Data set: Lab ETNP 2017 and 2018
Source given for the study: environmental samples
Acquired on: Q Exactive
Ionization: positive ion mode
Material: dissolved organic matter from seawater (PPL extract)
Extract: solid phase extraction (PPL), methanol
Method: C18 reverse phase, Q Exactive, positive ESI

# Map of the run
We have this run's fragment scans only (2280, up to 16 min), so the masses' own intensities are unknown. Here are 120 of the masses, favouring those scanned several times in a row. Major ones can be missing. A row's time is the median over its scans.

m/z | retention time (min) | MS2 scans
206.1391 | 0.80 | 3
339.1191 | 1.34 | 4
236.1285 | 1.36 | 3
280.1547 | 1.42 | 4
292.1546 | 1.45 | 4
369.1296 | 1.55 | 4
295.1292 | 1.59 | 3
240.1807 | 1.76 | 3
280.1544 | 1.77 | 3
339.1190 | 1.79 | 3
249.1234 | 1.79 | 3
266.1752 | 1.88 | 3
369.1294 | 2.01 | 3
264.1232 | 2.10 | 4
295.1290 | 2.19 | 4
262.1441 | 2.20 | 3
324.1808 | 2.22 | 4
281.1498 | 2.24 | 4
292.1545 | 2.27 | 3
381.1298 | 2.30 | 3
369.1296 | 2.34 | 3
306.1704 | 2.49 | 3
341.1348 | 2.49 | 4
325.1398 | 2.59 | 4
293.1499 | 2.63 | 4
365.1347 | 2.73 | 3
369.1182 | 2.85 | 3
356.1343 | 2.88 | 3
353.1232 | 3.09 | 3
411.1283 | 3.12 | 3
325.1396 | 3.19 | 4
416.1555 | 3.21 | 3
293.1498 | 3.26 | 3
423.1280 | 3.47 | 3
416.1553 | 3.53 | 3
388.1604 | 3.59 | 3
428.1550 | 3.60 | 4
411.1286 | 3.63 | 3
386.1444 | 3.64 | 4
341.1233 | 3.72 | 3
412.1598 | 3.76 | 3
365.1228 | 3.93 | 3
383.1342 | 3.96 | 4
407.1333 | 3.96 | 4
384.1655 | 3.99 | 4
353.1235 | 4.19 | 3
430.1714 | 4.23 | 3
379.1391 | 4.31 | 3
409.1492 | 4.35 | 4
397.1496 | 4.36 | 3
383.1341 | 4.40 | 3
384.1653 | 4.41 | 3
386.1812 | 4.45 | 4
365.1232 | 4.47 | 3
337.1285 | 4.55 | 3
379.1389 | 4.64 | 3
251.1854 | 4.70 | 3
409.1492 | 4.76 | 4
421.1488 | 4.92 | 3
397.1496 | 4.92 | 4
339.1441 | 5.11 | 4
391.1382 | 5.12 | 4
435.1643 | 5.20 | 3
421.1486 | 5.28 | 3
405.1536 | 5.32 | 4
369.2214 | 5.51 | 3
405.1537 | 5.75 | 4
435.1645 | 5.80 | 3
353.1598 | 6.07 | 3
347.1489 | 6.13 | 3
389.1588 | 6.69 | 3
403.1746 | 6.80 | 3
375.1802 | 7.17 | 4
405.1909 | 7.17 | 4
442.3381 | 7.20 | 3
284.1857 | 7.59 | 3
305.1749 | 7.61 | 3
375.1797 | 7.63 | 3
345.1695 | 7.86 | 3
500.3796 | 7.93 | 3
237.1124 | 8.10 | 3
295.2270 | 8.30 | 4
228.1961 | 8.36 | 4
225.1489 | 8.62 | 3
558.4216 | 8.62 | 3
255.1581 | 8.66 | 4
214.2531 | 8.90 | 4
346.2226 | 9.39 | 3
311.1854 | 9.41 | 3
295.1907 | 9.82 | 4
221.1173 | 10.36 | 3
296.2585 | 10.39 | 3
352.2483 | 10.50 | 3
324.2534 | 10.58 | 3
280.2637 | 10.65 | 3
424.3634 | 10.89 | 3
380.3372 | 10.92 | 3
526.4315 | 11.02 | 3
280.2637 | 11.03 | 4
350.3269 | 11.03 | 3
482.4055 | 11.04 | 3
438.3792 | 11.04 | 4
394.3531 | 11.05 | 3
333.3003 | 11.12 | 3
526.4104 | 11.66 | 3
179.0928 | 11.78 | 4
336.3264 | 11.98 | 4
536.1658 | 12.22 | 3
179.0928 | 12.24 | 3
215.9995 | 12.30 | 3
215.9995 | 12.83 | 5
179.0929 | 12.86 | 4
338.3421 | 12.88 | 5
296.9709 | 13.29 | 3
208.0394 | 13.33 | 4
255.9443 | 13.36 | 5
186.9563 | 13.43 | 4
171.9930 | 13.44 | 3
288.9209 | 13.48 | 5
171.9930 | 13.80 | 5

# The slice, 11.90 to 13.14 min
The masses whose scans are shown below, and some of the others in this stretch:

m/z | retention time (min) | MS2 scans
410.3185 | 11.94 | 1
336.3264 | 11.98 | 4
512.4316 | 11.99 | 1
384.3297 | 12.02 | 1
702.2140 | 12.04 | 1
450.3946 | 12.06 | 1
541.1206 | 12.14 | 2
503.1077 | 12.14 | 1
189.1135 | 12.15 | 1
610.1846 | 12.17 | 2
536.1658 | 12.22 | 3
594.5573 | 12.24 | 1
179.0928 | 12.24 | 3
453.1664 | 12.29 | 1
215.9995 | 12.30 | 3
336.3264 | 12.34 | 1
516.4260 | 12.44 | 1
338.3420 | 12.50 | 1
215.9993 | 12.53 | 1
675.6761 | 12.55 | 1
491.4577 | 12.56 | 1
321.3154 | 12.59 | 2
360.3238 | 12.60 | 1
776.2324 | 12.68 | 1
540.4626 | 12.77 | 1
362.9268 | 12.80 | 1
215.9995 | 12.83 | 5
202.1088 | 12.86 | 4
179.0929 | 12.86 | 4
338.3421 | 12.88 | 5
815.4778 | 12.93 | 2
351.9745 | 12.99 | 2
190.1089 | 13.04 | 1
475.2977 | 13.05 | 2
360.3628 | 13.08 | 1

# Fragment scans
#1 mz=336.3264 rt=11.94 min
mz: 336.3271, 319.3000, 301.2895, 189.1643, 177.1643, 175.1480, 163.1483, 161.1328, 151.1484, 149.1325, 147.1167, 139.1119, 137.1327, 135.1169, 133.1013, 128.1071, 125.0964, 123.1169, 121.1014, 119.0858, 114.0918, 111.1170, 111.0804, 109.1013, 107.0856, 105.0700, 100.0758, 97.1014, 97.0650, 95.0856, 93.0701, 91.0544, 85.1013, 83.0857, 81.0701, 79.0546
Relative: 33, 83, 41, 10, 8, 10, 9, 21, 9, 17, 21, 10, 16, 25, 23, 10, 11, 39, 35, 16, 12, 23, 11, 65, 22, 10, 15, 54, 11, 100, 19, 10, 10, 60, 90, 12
Likely formula C22H41NO ([M+H]+, ion C22H42NO+). Confidence 0.95.
Fragment ions:
  79.0546: C6H7+
  81.0701: C6H9+
  83.0857: C6H11+
  85.1013: C6H13+
  91.0544: C7H7+
  93.0701: C7H9+
  95.0856: C7H11+
  97.0650: C6H9O+
  97.1014: C7H13+
  100.0758: C5H10NO+
  105.0700: C8H9+
  107.0856: C8H11+
  109.1013: C8H13+
  111.0804: C7H11O+
  111.1170: C8H15+
  114.0918: C6H12NO+
  119.0858: C9H11+
  121.1014: C9H13+
  123.1169: C9H15+
  125.0964: C8H13O+
  128.1071: C7H14NO+
  133.1013: C10H13+
  135.1169: C10H15+
  137.1327: C10H17+ (C12H25NO lost)
  139.1119: C9H15O+ (C13H27N lost)
  147.1167: C11H15+
  149.1325: C11H17+ (C11H25NO lost)
  151.1484: C11H19+ (C11H23NO lost)
  161.1328: C12H17+
  163.1483: C12H19+ (C10H23NO lost)
  175.1480: C13H19+
  177.1643: C13H21+ (C9H21NO lost)
  301.2895: C22H37+ (H2O + NH3 lost)
  319.3000: C22H39O+ (NH3 lost)
  336.3271: precursor

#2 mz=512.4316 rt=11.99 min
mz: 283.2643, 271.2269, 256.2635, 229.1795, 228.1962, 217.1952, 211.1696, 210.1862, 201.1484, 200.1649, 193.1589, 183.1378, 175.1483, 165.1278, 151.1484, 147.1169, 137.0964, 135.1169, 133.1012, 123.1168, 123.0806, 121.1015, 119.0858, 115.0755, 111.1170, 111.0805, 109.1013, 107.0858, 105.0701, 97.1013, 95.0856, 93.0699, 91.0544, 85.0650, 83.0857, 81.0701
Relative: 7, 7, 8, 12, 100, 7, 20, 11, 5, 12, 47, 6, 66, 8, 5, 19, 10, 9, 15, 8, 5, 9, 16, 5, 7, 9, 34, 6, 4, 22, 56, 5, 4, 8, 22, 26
Tentative composition C30H58NO5+. Confidence 0.88.
Fragment ions:
  81.0701: C6H9+
  83.0857: C6H11+
  85.0650: C5H9O+
  91.0544: C7H7+
  93.0699: C7H9+
  95.0856: C7H11+
  97.1013: C7H13+
  105.0701: C8H9+
  107.0858: C8H11+
  109.1013: C8H13+
  111.0805: C7H11O+
  111.1170: C8H15+
  115.0755: C6H11O2+
  119.0858: C9H11+
  121.1015: C9H13+
  123.0806: C8H11O+
  123.1168: C9H15+
  133.1012: C10H13+
  135.1169: C10H15+
  137.0964: C9H13O+
  147.1169: C11H15+
  151.1484: C11H19+
  165.1278: C11H17O+
  175.1483: C13H19+
  183.1378: C11H19O2+
  193.1589: C13H21O+
  200.1649: C11H22NO2+
  201.1484: C11H21O3+
  210.1862: C13H24NO+
  211.1696: C13H23O2+
  217.1952: C16H25+
  228.1962: C13H26NO2+
  229.1795: C13H25O3+
  256.2635: C16H34NO+
  271.2269: C16H31O3+
  283.2643: C18H35O2+

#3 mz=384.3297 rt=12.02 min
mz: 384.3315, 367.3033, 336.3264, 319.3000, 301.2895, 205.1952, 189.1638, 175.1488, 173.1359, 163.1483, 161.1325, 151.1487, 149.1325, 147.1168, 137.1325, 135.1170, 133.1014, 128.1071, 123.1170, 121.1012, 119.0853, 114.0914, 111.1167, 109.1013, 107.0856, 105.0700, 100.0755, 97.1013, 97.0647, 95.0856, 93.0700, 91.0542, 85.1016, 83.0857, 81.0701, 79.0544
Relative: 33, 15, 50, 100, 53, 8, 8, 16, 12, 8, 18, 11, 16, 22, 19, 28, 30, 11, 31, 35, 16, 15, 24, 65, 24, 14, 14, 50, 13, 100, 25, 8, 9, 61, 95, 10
Likely formula C23H45NOS ([M+H]+, ion C23H46NOS+). Confidence 0.85.
Fragment ions:
  79.0544: C6H7+
  81.0701: C6H9+
  83.0857: C6H11+
  85.1016: C6H13+
  91.0542: C7H7+
  93.0700: C7H9+
  95.0856: C7H11+
  97.0647: C6H9O+
  97.1013: C7H13+
  100.0755: C5H10NO+
  105.0700: C8H9+
  107.0856: C8H11+
  109.1013: C8H13+
  111.1167: C8H15+
  114.0914: C6H12NO+
  119.0853: C9H11+
  121.1012: C9H13+
  123.1170: C9H15+
  128.1071: C7H14NO+
  133.1014: C10H13+
  135.1170: C10H15+
  137.1325: C10H17+
  147.1168: C11H15+
  149.1325: C11H17+
  151.1487: C11H19+
  161.1325: C12H17+
  163.1483: C12H19+
  173.1359: C10H21S+
  175.1488: C13H19+
  189.1638: C14H21+
  205.1952: C15H25+
  301.2895: C22H37+
  319.3000: C22H39O+
  336.3264: C22H42NO+ (CH4S lost)
  367.3033: C23H43OS+ (NH3 lost)
  384.3315: precursor

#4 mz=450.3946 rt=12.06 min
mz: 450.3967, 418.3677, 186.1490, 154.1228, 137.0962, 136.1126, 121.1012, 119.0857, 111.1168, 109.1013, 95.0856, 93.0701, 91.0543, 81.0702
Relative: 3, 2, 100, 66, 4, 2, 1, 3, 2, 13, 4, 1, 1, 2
Composition C28H52NO3+; not identified further. Confidence 1.00. Class: Fatty Acyls.
Fragment ions:
  109.1013: C8H13+
  154.1228: C9H16NO+
  186.1490: C10H20NO2+
  450.3967: precursor

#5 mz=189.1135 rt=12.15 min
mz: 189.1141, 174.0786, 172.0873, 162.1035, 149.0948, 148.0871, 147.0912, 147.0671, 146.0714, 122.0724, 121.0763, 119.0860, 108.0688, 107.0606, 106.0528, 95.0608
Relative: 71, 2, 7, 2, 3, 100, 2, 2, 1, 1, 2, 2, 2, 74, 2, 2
Composition C10H13N4+; not identified further. Confidence 0.99.
Fragment ions:
  107.0606: C6H7N2+ (C4H6N2 lost)
  148.0871: C8H10N3+ (C2H3N lost)
  172.0873: C10H10N3+ (NH3 lost)
  189.1141: precursor

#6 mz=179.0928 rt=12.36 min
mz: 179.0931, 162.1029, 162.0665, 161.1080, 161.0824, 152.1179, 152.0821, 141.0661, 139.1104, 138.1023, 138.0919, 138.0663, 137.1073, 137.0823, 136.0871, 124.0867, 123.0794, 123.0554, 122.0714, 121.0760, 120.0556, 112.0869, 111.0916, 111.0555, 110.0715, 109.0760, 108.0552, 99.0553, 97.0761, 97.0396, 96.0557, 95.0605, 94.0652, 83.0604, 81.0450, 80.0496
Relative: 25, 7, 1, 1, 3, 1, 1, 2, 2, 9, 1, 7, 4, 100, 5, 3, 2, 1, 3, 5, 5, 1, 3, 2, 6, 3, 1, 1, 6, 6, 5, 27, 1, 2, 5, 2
Composition C8H11N4O+; not identified further. Confidence 0.96.
Fragment ions:
  81.0450: C4H5N2+ (C4H6N2O lost)
  95.0605: C5H7N2+ (C3H4N2O lost)
  96.0557: C4H6N3+ (C4H5NO lost)
  97.0396: C4H5N2O+ (C4H6N2 lost)
  97.0761: C5H9N2+ (C3H2N2O lost)
  110.0715: C5H8N3+ (C3H3NO lost)
  120.0556: C6H6N3+ (C2H5NO lost)
  121.0760: C7H9N2+ (CH2N2O lost)
  136.0871: C7H10N3+ (HNCO lost)
  137.0823: C6H9N4+ (C2H2O lost)
  138.0663: C6H8N3O+ (C2H3N lost)
  179.0931: precursor

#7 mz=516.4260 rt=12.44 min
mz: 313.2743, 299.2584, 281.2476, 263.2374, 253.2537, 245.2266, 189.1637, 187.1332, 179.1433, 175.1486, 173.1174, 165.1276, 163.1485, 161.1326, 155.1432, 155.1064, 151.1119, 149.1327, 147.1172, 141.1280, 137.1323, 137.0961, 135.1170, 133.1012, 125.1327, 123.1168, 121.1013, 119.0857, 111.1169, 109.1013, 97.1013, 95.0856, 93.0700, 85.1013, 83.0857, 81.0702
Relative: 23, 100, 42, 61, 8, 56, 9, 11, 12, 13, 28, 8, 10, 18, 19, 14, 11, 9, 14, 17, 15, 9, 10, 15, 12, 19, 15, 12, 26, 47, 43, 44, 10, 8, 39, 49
Likely formula C29H54O6 ([M+NH4]+, ion C29H58NO6+). Confidence 0.97.
Fragment ions:
  81.0702: C6H9+
  83.0857: C6H11+
  85.1013: C6H13+
  93.0700: C7H9+
  95.0856: C7H11+
  97.1013: C7H13+
  109.1013: C8H13+
  111.1169: C8H15+
  119.0857: C9H11+
  121.1013: C9H13+
  123.1168: C9H15+
  125.1327: C9H17+
  133.1012: C10H13+
  135.1170: C10H15+
  137.0961: C9H13O+
  137.1323: C10H17+
  141.1280: C9H17O+
  147.1172: C11H15+
  149.1327: C11H17+
  151.1119: C10H15O+
  155.1064: C9H15O2+
  155.1432: C10H19O+
  161.1326: C12H17+
  163.1485: C12H19+
  165.1276: C11H17O+
  173.1174: C9H17O3+
  175.1486: C13H19+
  179.1433: C12H19O+
  187.1332: C10H19O3+
  189.1637: C14H21+
  245.2266: C18H29+
  253.2537: C17H33O+
  263.2374: C18H31O+
  281.2476: C18H33O2+
  299.2584: C18H35O3+
  313.2743: C19H37O3+

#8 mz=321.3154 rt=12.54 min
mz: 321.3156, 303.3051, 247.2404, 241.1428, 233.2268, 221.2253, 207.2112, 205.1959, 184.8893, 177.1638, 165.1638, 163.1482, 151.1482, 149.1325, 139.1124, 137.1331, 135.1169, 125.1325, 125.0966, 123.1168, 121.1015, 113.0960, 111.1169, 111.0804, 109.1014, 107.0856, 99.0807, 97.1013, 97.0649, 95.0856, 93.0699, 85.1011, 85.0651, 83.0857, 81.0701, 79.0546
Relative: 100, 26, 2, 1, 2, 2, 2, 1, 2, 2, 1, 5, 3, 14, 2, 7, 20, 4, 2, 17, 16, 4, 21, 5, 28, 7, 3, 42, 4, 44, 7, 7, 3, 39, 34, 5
Composition C22H41O+; not identified further. Confidence 1.00. Class: Fatty Acyls. May be an in-source fragment.
Fragment ions:
  79.0546: C6H7+
  81.0701: C6H9+
  83.0857: C6H11+
  85.0651: C5H9O+
  85.1011: C6H13+
  93.0699: C7H9+
  95.0856: C7H11+
  97.0649: C6H9O+
  97.1013: C7H13+
  99.0807: C6H11O+
  107.0856: C8H11+
  109.1014: C8H13+
  111.0804: C7H11O+
  111.1169: C8H15+
  113.0960: C7H13O+
  121.1015: C9H13+
  123.1168: C9H15+ (C13H26O lost)
  125.1325: C9H17+ (C13H24O lost)
  135.1169: C10H15+ (C12H26O lost)
  137.1331: C10H17+ (C12H24O lost)
  139.1124: C9H15O+ (C13H26 lost)
  149.1325: C11H17+ (C11H24O lost)
  151.1482: C11H19+ (C11H22O lost)
  163.1482: C12H19+ (C10H22O lost)
  177.1638: C13H21+ (C9H20O lost)
  207.2112: C15H27+ (C7H14O lost)
  303.3051: C22H39+ (H2O lost)
  321.3156: precursor

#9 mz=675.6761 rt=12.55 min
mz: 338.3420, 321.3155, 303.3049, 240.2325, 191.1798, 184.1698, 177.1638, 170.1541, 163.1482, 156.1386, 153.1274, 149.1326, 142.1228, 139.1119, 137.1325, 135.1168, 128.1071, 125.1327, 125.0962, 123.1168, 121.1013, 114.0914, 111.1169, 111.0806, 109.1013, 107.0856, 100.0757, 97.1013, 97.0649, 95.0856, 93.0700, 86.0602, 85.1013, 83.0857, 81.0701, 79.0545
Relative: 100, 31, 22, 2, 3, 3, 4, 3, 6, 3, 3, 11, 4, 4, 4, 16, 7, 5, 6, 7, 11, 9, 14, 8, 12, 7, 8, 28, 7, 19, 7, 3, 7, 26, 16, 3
Composition C44H87N2O2+; not identified further. Confidence 0.99. Class: Fatty Acyls.
Fragment ions:
  81.0701: C6H9+
  83.0857: C6H11+
  85.1013: C6H13+
  93.0700: C7H9+
  95.0856: C7H11+
  97.0649: C6H9O+
  97.1013: C7H13+
  100.0757: C5H10NO+
  107.0856: C8H11+
  109.1013: C8H13+
  111.0806: C7H11O+
  111.1169: C8H15+
  114.0914: C6H12NO+
  121.1013: C9H13+
  123.1168: C9H15+
  125.0962: C8H13O+
  125.1327: C9H17+
  128.1071: C7H14NO+
  135.1168: C10H15+
  137.1325: C10H17+
  139.1119: C9H15O+
  142.1228: C8H16NO+
  149.1326: C11H17+
  163.1482: C12H19+
  303.3049: C22H39+
  321.3155: C22H41O+
  338.3420: C22H44NO+

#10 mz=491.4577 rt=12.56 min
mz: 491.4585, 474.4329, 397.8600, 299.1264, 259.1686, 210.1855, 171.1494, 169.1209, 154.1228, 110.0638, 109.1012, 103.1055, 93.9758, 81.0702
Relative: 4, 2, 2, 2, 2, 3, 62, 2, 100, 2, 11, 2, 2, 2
Composition C31H59N2O2+; not identified further. Confidence 0.98.
Fragment ions:
  109.1012: C8H13+
  154.1228: C9H16NO+
  171.1494: C9H19N2O+
  491.4585: precursor

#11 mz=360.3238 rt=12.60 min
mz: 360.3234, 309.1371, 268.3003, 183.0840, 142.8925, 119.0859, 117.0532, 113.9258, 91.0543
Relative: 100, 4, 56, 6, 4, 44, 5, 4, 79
Tentatively the lipid FA 22:1 amide (C22H43NO, [M+Na]+). This ion alone may not settle the call. Confidence 0.53.
Fragment ions:
  91.0543: C7H7+
  119.0859: C9H11+
  268.3003: C18H38N+ (C4H5NaO lost)
  360.3234: precursor

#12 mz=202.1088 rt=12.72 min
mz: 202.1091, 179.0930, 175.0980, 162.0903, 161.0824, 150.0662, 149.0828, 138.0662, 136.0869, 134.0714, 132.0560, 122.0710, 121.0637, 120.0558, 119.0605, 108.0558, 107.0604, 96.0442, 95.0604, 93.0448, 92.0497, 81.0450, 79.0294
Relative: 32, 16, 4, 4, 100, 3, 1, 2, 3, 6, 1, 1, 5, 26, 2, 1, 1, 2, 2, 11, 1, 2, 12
Composition C10H12N5+; not identified further. Confidence 0.99.
Fragment ions:
  79.0294: C4H3N2+ (C6H9N3 lost)
  93.0448: C5H5N2+ (C5H7N3 lost)
  120.0558: C6H6N3+ (C4H6N2 lost)
  134.0714: C7H8N3+ (C3H4N2 lost)
  161.0824: C8H9N4+ (C2H3N lost)
  175.0980: C9H11N4+ (HCN lost)
  202.1091: precursor

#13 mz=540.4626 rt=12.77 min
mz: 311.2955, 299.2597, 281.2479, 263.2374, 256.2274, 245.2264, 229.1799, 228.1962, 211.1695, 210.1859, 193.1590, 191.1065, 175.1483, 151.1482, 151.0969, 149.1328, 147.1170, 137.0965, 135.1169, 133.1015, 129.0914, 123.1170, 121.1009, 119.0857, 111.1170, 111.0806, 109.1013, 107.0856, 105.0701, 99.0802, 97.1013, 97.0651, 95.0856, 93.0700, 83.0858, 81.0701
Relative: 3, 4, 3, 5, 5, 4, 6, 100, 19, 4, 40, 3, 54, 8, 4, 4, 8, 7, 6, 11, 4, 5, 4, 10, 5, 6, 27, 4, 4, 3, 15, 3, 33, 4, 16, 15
Tentative composition C32H62NO5+. Confidence 0.76.
Fragment ions:
  81.0701: C6H9+
  83.0858: C6H11+
  93.0700: C7H9+
  95.0856: C7H11+
  97.1013: C7H13+
  109.1013: C8H13+
  111.0806: C7H11O+
  111.1170: C8H15+
  119.0857: C9H11+
  121.1009: C9H13+
  123.1170: C9H15+
  133.1015: C10H13+
  135.1169: C10H15+
  137.0965: C9H13O+
  147.1170: C11H15+
  151.1482: C11H19+
  175.1483: C13H19+
  193.1590: C13H21O+
  210.1859: C13H24NO+
  211.1695: C13H23O2+
  228.1962: C13H26NO2+
  229.1799: C13H25O3+
  245.2264: C18H29+
  256.2274: C15H30NO2+
  263.2374: C18H31O+

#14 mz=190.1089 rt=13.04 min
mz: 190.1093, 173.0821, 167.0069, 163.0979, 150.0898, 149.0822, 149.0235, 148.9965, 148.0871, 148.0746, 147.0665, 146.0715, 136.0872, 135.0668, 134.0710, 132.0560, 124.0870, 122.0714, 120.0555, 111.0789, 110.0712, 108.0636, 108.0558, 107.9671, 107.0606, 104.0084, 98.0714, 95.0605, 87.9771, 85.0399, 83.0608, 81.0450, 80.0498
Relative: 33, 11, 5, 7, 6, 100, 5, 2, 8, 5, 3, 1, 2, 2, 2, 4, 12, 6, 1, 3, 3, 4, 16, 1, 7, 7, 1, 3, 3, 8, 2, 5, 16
Composition C9H12N5+; not identified further. Confidence 0.99.
Fragment ions:
  80.0498: C5H6N+ (C4H6N4 lost)
  81.0450: C4H5N2+ (C5H7N3 lost)
  107.0606: C6H7N2+ (C3H5N3 lost)
  108.0558: C5H6N3+ (C4H6N2 lost)
  122.0714: C6H8N3+ (C3H4N2 lost)
  124.0870: C6H10N3+ (C3H2N2 lost)
  148.0871: C8H10N3+ (CH2N2 lost)
  149.0822: C7H9N4+ (C2H3N lost)
  163.0979: C8H11N4+ (HCN lost)
  173.0821: C9H9N4+ (NH3 lost)
  190.1093: precursor

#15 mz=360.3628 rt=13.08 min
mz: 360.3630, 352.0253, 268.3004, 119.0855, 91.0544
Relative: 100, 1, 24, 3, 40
[M]+ of C25H46N: Cetalkonium, CCCCCCCCCCCCCCCC[N+](C)(C)Cc1ccccc1, or an isomer much like it. Confidence 0.97. Class: Benzene and substituted derivatives.
Fragment ions:
  91.0544: C7H7+
  119.0855: C9H11+
  268.3004: C18H38N+ (C7H8 lost)
  360.3630: precursor

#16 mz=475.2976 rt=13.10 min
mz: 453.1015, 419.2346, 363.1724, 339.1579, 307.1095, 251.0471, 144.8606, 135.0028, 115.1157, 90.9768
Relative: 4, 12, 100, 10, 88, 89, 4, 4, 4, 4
Likely formula C28H43O4P ([M+H]+, ion C28H44O4P+). Confidence 0.98. Class: Organic phosphoric acids and derivatives.
Fragment ions:
  251.0471: C12H12O4P+
  307.1095: C16H20O4P+ (C12H24 lost)
  363.1724: C20H28O4P+ (C8H16 lost)
  419.2346: C24H36O4P+ (C4H8 lost)
Ranked candidates for C28H43O4P [M+H]+:
  bis(2,4-ditert-butylphenyl) hydrogen phosphate, CC(C)(C)c1ccc(OP(=O)(O)Oc2ccc(C(C)(C)C)cc2C(C)(C)C)c(C(C)(C)C)c1: 40%
  something else: 60%

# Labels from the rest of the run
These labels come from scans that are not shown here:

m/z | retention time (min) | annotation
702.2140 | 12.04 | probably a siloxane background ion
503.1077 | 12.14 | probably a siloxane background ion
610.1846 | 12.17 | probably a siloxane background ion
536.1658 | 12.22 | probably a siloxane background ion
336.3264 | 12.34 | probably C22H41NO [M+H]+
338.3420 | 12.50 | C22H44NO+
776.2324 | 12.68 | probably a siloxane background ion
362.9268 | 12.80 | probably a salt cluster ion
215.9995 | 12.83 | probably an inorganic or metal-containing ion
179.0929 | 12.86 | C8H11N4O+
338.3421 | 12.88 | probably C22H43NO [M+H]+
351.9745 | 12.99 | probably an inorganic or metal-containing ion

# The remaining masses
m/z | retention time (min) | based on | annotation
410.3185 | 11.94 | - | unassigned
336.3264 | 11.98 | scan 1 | probably C22H41NO [M+H]+
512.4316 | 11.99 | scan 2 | tentatively C30H58NO5+
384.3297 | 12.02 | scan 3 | probably C23H45NOS [M+H]+
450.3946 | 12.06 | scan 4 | C28H52NO3+
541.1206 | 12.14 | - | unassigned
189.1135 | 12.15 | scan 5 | C10H13N4+
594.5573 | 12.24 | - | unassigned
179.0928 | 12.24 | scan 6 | C8H11N4O+
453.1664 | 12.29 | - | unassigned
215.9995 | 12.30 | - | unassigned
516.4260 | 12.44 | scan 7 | probably C29H54O6 [M+NH4]+
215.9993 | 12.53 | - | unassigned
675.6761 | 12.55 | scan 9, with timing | probably [2M+H]+ of the molecule that gives 360.3238 (tentatively FA 22:1 amide), usually a lab contaminant
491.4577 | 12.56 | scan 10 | C31H59N2O2+
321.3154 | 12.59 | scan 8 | C22H41O+
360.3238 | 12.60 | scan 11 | tentatively FA 22:1 amide, C22H43NO [M+Na]+, usually a lab contaminant
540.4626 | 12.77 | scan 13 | tentatively C32H62NO5+
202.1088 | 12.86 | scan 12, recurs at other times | C10H12N5+ (perhaps background, or a peak's tail)
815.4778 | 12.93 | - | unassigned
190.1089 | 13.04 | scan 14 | C9H12N5+
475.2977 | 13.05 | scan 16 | probably C28H43O4P [M+H]+
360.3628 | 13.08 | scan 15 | Cetalkonium or an isomer, C25H46N [M]+, usually a lab contaminant

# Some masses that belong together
- At 12.60 min, 2 masses probably come from one molecule, tentatively FA 22:1 amide (C22H43NO), usually a lab contaminant: 360.3238 [M+Na]+ and 675.6761 [2M+H]+.